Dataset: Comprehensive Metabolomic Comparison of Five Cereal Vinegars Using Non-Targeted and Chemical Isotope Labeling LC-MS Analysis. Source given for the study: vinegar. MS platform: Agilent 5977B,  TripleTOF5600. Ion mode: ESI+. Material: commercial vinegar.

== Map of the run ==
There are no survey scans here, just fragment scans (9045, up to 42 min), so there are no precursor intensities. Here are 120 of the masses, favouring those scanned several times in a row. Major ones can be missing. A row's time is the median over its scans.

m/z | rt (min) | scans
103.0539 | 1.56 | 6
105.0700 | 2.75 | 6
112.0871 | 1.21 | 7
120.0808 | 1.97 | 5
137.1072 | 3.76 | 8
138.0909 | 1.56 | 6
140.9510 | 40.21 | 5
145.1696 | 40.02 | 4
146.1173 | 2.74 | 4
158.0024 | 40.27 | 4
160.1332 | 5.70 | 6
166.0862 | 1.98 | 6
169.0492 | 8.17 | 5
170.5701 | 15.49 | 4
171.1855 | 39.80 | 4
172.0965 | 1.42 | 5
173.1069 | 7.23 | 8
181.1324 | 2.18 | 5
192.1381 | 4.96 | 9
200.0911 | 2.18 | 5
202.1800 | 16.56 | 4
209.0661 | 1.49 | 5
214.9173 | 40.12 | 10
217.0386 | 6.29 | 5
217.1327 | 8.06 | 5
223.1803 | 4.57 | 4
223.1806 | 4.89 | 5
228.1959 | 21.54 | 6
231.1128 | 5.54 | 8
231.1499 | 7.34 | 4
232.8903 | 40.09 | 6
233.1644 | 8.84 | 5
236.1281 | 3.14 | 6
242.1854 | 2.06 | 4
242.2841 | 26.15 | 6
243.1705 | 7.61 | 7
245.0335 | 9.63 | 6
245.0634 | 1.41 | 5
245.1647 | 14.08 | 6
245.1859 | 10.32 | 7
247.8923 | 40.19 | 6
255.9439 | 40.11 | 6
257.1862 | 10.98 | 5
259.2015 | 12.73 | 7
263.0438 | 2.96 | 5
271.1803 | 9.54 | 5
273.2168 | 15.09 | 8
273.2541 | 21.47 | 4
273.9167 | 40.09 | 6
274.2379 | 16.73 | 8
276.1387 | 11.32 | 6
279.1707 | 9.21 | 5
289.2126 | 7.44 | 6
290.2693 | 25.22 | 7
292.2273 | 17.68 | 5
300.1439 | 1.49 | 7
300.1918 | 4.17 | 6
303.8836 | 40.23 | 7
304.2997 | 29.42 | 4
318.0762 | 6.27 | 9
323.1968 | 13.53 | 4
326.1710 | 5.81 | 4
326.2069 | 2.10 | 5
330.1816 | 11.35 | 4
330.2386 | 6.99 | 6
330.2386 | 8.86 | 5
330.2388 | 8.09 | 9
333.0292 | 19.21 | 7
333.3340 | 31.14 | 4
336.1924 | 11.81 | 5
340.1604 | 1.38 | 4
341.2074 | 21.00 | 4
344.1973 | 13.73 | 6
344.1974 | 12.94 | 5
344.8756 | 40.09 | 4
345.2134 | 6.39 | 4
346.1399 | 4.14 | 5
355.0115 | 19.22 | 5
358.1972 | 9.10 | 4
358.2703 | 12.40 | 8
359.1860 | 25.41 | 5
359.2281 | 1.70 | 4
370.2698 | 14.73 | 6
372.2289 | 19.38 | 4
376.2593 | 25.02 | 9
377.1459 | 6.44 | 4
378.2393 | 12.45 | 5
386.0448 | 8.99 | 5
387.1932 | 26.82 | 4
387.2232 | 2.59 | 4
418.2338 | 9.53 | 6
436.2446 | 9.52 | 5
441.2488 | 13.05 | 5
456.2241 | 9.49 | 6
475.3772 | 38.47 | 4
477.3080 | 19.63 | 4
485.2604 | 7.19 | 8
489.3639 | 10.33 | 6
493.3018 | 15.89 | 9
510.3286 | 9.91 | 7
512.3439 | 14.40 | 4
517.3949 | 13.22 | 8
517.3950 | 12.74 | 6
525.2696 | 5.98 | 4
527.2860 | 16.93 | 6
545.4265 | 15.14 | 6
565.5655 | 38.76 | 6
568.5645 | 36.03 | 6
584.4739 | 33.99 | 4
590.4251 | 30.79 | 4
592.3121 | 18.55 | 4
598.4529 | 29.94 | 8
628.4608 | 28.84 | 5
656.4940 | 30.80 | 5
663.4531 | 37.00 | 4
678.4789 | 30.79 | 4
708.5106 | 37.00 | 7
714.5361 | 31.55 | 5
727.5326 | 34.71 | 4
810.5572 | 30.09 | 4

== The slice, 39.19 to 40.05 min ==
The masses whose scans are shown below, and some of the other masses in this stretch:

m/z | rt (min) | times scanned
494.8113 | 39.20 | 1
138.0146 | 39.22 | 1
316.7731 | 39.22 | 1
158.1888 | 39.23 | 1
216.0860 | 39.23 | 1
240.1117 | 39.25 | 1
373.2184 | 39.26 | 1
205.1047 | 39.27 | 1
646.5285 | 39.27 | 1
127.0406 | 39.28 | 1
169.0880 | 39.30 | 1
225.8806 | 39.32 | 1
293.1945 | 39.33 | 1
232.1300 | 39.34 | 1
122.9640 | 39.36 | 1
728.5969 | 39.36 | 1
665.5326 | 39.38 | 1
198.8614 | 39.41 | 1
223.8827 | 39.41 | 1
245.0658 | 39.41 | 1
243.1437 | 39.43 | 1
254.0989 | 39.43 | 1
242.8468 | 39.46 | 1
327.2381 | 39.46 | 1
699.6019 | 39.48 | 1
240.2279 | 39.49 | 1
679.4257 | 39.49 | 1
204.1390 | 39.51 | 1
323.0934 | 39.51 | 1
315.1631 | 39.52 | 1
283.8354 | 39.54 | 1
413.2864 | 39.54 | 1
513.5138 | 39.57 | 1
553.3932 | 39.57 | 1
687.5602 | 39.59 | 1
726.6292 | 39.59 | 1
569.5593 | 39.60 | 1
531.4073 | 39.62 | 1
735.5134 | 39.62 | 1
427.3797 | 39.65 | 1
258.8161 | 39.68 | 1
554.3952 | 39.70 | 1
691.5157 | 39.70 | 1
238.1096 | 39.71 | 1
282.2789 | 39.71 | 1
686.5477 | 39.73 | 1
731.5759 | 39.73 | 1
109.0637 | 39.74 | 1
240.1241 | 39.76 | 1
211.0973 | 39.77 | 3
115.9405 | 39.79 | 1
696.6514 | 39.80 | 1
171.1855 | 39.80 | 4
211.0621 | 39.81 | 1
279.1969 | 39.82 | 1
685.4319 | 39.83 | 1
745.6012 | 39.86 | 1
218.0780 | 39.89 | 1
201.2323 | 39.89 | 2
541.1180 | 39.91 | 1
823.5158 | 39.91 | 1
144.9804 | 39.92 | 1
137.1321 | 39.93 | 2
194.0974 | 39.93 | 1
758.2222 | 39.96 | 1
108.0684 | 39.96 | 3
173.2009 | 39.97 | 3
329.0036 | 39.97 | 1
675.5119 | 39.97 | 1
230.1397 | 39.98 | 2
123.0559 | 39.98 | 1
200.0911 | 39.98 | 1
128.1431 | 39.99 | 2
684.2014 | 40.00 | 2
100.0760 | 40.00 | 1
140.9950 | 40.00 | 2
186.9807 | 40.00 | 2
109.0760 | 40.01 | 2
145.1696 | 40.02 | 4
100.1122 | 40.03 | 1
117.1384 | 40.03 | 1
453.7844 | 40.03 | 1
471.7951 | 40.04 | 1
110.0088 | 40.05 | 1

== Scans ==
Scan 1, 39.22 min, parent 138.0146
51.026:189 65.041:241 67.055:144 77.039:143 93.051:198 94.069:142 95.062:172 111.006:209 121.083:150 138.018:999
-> Low-mass fragments fit 77.039 C6H5+. Formula: undetermined. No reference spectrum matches.

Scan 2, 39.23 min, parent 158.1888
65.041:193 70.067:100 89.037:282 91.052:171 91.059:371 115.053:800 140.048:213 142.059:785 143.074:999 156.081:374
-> Formula: undetermined. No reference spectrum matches.

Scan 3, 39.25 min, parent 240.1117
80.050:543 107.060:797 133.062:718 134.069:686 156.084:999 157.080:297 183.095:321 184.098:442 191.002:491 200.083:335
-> Low-mass fragments fit 80.050 C5H6N+. Formula: undetermined. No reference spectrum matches.

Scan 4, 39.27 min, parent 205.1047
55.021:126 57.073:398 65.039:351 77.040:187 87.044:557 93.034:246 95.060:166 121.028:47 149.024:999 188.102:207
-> Low-mass fragments fit 95.060 C5H7N2+, 65.039 C5H5+. Formula: undetermined. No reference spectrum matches.

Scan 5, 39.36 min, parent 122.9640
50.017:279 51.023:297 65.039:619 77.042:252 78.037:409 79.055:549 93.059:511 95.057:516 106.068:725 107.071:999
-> Formula: undetermined. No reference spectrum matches.

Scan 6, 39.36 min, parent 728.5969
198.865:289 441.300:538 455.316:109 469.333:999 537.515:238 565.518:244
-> Candidate ion formulas, none certain: C42H83NO6P+ 0.28. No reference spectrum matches.

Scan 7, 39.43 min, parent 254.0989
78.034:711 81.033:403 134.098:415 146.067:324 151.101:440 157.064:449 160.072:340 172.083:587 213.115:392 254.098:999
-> Low-mass fragments fit 134.098 C9H12N+, 78.034 C5H4N+. Formula: undetermined. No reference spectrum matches.

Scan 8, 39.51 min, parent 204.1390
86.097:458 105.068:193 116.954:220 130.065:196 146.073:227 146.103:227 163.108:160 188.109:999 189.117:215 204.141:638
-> Low-mass fragments fit 130.065 C9H8N+, 86.097 C5H12N+. Formula: undetermined. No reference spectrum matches.

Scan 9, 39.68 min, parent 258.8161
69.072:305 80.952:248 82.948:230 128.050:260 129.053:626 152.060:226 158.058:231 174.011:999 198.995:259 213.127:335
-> Formula: undetermined. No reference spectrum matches.

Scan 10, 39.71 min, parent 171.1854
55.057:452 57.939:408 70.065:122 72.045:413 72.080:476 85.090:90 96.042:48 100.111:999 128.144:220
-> Likely formula C10H22N2 ([M+H]+, ion C10H23N2+).
Annotated peaks:
  70.065 C4H8N+ (loss of C6H15N)
  72.080 C4H10N+ (loss of C6H13N)
  100.111 C6H14N+ (loss of C4H9N)
  128.144 C8H18N+ (loss of C2H5N)

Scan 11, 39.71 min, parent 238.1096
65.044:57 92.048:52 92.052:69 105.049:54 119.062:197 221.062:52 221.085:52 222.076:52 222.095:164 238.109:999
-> Losses from the precursor: NH3 to 221.085, C6H10O4 to 92.052. Formula: undetermined. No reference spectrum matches.

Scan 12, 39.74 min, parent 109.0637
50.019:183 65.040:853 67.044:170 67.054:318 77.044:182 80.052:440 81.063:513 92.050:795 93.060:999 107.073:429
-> Losses from the precursor: C2H2O to 67.054. Low-mass fragments fit 67.054 C5H7+, 65.040 C5H5+. Formula: undetermined. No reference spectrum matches.

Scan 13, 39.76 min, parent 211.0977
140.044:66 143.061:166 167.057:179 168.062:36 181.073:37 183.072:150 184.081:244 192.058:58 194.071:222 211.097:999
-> Ion formula C12H11N4+; adduct and structure open.

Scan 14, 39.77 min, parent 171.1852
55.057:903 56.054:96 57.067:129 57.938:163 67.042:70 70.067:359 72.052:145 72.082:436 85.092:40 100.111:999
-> Ion formula C10H23N2+; adduct and structure open. This scan alone may not settle the call. Some main peaks are unassigned, so the spectrum may be mixed.

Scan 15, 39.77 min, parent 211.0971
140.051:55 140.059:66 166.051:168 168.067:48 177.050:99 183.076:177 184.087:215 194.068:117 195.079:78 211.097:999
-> [M+H]+ of C12H10N4; best candidate, uncertain: 2,3-Phenazinediamine, Nc1cc2nc3ccccc3nc2cc1N.

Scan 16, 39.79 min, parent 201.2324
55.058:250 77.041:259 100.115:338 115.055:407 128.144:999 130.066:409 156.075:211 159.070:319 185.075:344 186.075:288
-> Likely formula C12H28N2 ([M+H]+, ion C12H29N2+). Some main peaks are unassigned, so the spectrum may be mixed.

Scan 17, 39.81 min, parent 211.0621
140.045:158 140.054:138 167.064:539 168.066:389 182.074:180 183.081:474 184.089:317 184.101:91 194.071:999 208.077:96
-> Formula: undetermined. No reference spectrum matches.

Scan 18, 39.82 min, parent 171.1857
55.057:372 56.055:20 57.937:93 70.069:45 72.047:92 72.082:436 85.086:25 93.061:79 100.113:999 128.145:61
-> Likely formula C10H22N2 ([M+H]+, ion C10H23N2+).
Annotated peaks:
  72.082 C4H10N+ (loss of C6H13N)
  100.113 C6H14N+ (loss of C4H9N)
  128.145 C8H18N+ (loss of C2H5N)

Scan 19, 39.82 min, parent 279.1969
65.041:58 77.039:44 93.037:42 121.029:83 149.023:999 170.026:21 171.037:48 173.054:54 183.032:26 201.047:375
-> Likely formula C17H26O3 ([M+H]+, ion C17H27O3+).

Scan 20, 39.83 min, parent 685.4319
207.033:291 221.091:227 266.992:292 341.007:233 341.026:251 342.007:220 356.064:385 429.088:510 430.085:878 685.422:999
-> Likely siloxane background ion.

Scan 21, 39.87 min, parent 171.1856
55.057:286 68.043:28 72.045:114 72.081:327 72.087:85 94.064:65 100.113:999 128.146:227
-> Likely formula C10H22N2 ([M+H]+, ion C10H23N2+).
Annotated peaks:
  72.081 C4H10N+ (loss of C6H13N)
  100.113 C6H14N+ (loss of C4H9N)

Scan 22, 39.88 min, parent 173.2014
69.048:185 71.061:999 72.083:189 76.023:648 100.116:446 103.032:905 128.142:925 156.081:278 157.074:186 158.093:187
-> Ion formula C10H25N2+; adduct and structure open. This scan alone may not settle the call.

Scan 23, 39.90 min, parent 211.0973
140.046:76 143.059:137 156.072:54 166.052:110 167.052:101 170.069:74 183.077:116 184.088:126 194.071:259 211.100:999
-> Likely formula C12H10N4 ([M+H]+, ion C12H11N4+).
Candidates for C12H10N4 [M+H]+, with the chance of each:
  2,3-Phenazinediamine, Nc1cc2nc3ccccc3nc2cc1N, p=39%
  other, p=61%
Annotated peaks:
  143.059 C9H7N2+ (loss of C3H4N2)
  166.052 C11H6N2+•
  184.088 C11H10N3+ (loss of HCN)
  194.071 C12H8N3+ (loss of NH3)
  211.100 C12H11N4+ (precursor)

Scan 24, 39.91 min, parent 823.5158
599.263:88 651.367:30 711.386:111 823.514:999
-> Likely Ethylhexyl triazone, CCCCC(CC)COC(=O)c1ccc(Nc2nc(Nc3ccc(C(=O)OCC(CC)CCCC)cc3)nc(Nc3ccc(C(=O)OCC(CC)CCCC)cc3)n2)cc1 (C48H66N6O6, [M+H]+).
Annotated peaks:
  599.263 C32H35N6O6+
  711.386 C40H51N6O6+ (loss of C8H16)
  823.514 C48H67N6O6+ (precursor)

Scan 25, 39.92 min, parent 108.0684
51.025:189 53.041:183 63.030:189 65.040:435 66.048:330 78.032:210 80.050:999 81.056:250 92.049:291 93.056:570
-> Low-mass fragments fit 80.050 C5H6N+. Formula: undetermined. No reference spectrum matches.

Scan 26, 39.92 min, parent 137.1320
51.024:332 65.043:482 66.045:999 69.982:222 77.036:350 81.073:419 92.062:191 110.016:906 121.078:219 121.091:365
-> Tentative composition C10H17+.

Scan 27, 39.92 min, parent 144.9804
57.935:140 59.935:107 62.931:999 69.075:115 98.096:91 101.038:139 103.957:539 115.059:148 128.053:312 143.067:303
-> Formula: undetermined. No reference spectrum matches.

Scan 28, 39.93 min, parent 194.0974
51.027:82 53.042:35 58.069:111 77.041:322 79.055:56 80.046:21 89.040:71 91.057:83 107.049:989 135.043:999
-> Low-mass fragments fit 89.040 C7H5+. Formula: undetermined. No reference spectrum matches.

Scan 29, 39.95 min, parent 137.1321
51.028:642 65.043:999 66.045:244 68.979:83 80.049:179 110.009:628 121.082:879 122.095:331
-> Tentative composition C10H17+. Some main peaks are unassigned, so the spectrum may be mixed.

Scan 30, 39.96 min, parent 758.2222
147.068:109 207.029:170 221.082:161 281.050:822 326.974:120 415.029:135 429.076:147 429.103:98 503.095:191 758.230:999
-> Likely siloxane background ion. This scan alone may not settle the call.

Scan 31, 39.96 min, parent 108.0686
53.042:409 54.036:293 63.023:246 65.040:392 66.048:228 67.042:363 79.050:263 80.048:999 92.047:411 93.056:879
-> Losses from the precursor: 3 H2O to 54.036. Low-mass fragments fit 63.023 C5H3+. Formula: undetermined. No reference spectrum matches.

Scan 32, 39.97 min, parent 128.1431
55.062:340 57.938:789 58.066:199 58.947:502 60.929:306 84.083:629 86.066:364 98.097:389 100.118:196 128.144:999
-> Likely formula C8H17N ([M+H]+, ion C8H18N+). Some main peaks are unassigned, so the spectrum may be mixed.

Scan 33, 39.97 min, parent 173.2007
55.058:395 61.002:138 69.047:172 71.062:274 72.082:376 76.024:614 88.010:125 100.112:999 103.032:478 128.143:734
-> Likely formula C10H24N2 ([M+H]+, ion C10H25N2+).

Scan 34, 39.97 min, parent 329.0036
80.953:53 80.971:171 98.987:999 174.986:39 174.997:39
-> C10H10ClN6OS2+ fits the precursor's mass; [M+H]+ of C10H9ClN6OS2. Structure not assigned.
Annotated peaks:
  98.987 C4H2ClN+•

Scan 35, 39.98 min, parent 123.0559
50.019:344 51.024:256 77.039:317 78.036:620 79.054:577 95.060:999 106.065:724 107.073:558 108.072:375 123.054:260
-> Likely formula C6H6N2O ([M+H]+, ion C6H7N2O+).

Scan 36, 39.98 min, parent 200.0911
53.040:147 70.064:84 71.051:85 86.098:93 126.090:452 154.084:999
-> Tentative composition C9H14NO4+. This spectrum alone may not be enough to confirm it.

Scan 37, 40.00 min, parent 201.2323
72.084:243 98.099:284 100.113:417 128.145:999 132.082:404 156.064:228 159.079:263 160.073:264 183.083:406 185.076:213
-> Likely formula C12H28N2 ([M+H]+, ion C12H29N2+). Some main peaks are unassigned, so the spectrum may be mixed.

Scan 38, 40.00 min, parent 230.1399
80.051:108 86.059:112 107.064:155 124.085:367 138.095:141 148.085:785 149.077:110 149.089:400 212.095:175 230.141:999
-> Tentative composition C12H16N5+. This spectrum alone may not be enough to confirm it. Some main peaks are unassigned, so the spectrum may be mixed.

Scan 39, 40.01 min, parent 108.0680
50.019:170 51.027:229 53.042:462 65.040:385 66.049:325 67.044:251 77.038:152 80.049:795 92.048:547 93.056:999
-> Low-mass fragments fit 80.049 C5H6N+, 65.040 C5H5+. Formula: undetermined. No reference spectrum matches.

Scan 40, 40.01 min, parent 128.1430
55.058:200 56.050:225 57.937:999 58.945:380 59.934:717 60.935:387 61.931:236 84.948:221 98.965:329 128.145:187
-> Likely formula C8H17N ([M+H]+, ion C8H18N+). Some main peaks are unassigned, so the spectrum may be mixed.

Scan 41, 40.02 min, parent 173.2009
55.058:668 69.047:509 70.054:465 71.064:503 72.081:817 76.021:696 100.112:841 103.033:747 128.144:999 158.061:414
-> Likely formula C10H24N2 ([M+H]+, ion C10H25N2+). Some main peaks are unassigned, so the spectrum may be mixed.

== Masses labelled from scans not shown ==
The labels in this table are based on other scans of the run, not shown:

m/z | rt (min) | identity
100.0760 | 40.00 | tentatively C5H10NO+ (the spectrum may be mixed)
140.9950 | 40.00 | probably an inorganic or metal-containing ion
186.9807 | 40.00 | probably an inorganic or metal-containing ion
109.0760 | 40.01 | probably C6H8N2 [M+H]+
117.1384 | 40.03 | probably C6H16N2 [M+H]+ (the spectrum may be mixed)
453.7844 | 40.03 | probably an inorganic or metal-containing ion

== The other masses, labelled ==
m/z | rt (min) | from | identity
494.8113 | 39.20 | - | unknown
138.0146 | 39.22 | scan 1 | unknown
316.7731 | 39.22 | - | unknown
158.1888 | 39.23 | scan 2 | unknown
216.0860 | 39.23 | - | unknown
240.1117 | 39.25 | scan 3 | unknown
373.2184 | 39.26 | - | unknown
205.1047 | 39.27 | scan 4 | unknown
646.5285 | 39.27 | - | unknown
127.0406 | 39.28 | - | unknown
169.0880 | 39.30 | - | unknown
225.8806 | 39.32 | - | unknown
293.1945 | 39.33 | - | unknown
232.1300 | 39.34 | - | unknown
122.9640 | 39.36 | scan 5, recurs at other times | unknown (perhaps background, or a peak's tail)
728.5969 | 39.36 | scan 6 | unknown
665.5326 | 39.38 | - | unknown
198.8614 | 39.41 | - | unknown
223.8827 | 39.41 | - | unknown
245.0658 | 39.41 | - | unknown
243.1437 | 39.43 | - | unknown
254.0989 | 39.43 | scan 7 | unknown
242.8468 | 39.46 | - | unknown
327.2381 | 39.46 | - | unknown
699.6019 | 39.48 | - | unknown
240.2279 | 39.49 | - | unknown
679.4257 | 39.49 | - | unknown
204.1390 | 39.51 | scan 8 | unknown
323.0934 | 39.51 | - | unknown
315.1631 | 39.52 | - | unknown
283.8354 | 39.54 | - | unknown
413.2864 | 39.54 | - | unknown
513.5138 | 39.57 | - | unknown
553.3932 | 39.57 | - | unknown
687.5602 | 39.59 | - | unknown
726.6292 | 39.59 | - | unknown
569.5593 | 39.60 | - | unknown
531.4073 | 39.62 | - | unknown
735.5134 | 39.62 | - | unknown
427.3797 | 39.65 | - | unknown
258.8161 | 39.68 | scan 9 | unknown
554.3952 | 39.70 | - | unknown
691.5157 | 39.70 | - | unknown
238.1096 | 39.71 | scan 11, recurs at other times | unknown (perhaps background, or a peak's tail)
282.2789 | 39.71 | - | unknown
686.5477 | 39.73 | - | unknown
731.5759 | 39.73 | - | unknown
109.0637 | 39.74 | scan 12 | unknown
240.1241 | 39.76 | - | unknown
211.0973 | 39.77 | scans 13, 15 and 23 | tentatively 2,3-Phenazinediamine, C12H10N4 [M+H]+
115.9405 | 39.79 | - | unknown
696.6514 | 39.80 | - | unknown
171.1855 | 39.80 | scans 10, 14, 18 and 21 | probably C10H22N2 [M+H]+
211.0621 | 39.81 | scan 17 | unknown
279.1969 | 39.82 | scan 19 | probably C17H26O3 [M+H]+
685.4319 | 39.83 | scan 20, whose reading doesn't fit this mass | unknown
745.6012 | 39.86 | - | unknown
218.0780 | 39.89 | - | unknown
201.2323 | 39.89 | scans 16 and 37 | probably C12H28N2 [M+H]+ (the spectrum may be mixed)
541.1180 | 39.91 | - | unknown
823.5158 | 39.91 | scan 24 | likely Ethylhexyl triazone, C48H66N6O6 [M+H]+, usually a lab contaminant
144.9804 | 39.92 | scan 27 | unknown
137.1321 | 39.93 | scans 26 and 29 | tentatively C10H17+
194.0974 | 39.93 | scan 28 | unknown
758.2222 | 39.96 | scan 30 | probably a siloxane background ion
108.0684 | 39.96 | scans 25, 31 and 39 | unknown
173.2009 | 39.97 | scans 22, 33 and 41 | probably C10H24N2 [M+H]+
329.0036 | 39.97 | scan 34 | probably C10H9ClN6OS2 [M+H]+
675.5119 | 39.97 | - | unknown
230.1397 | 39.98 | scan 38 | tentatively C12H16N5+ (the spectrum may be mixed)
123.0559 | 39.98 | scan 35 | probably C6H6N2O [M+H]+
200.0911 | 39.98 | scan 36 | tentatively C9H14NO4+
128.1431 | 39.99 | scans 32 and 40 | probably C8H17N [M+H]+ (the spectrum may be mixed)
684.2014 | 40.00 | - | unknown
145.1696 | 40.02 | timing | probably [M+NH4]+ of the molecule that gives 128.1431 (C8H17N)
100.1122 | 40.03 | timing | probably [M+H-NH3]+ of the molecule that gives 117.1384 (C6H16N2)
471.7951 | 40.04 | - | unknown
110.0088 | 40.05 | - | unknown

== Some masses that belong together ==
- At 39.99 min, 2 masses probably come from one molecule, C8H17N: 128.1431 [M+H]+ and 145.1696 [M+NH4]+.
- At 40.03 min, 2 masses probably come from one molecule, C6H16N2: 117.1384 [M+H]+ and 100.1122 [M+H-NH3]+.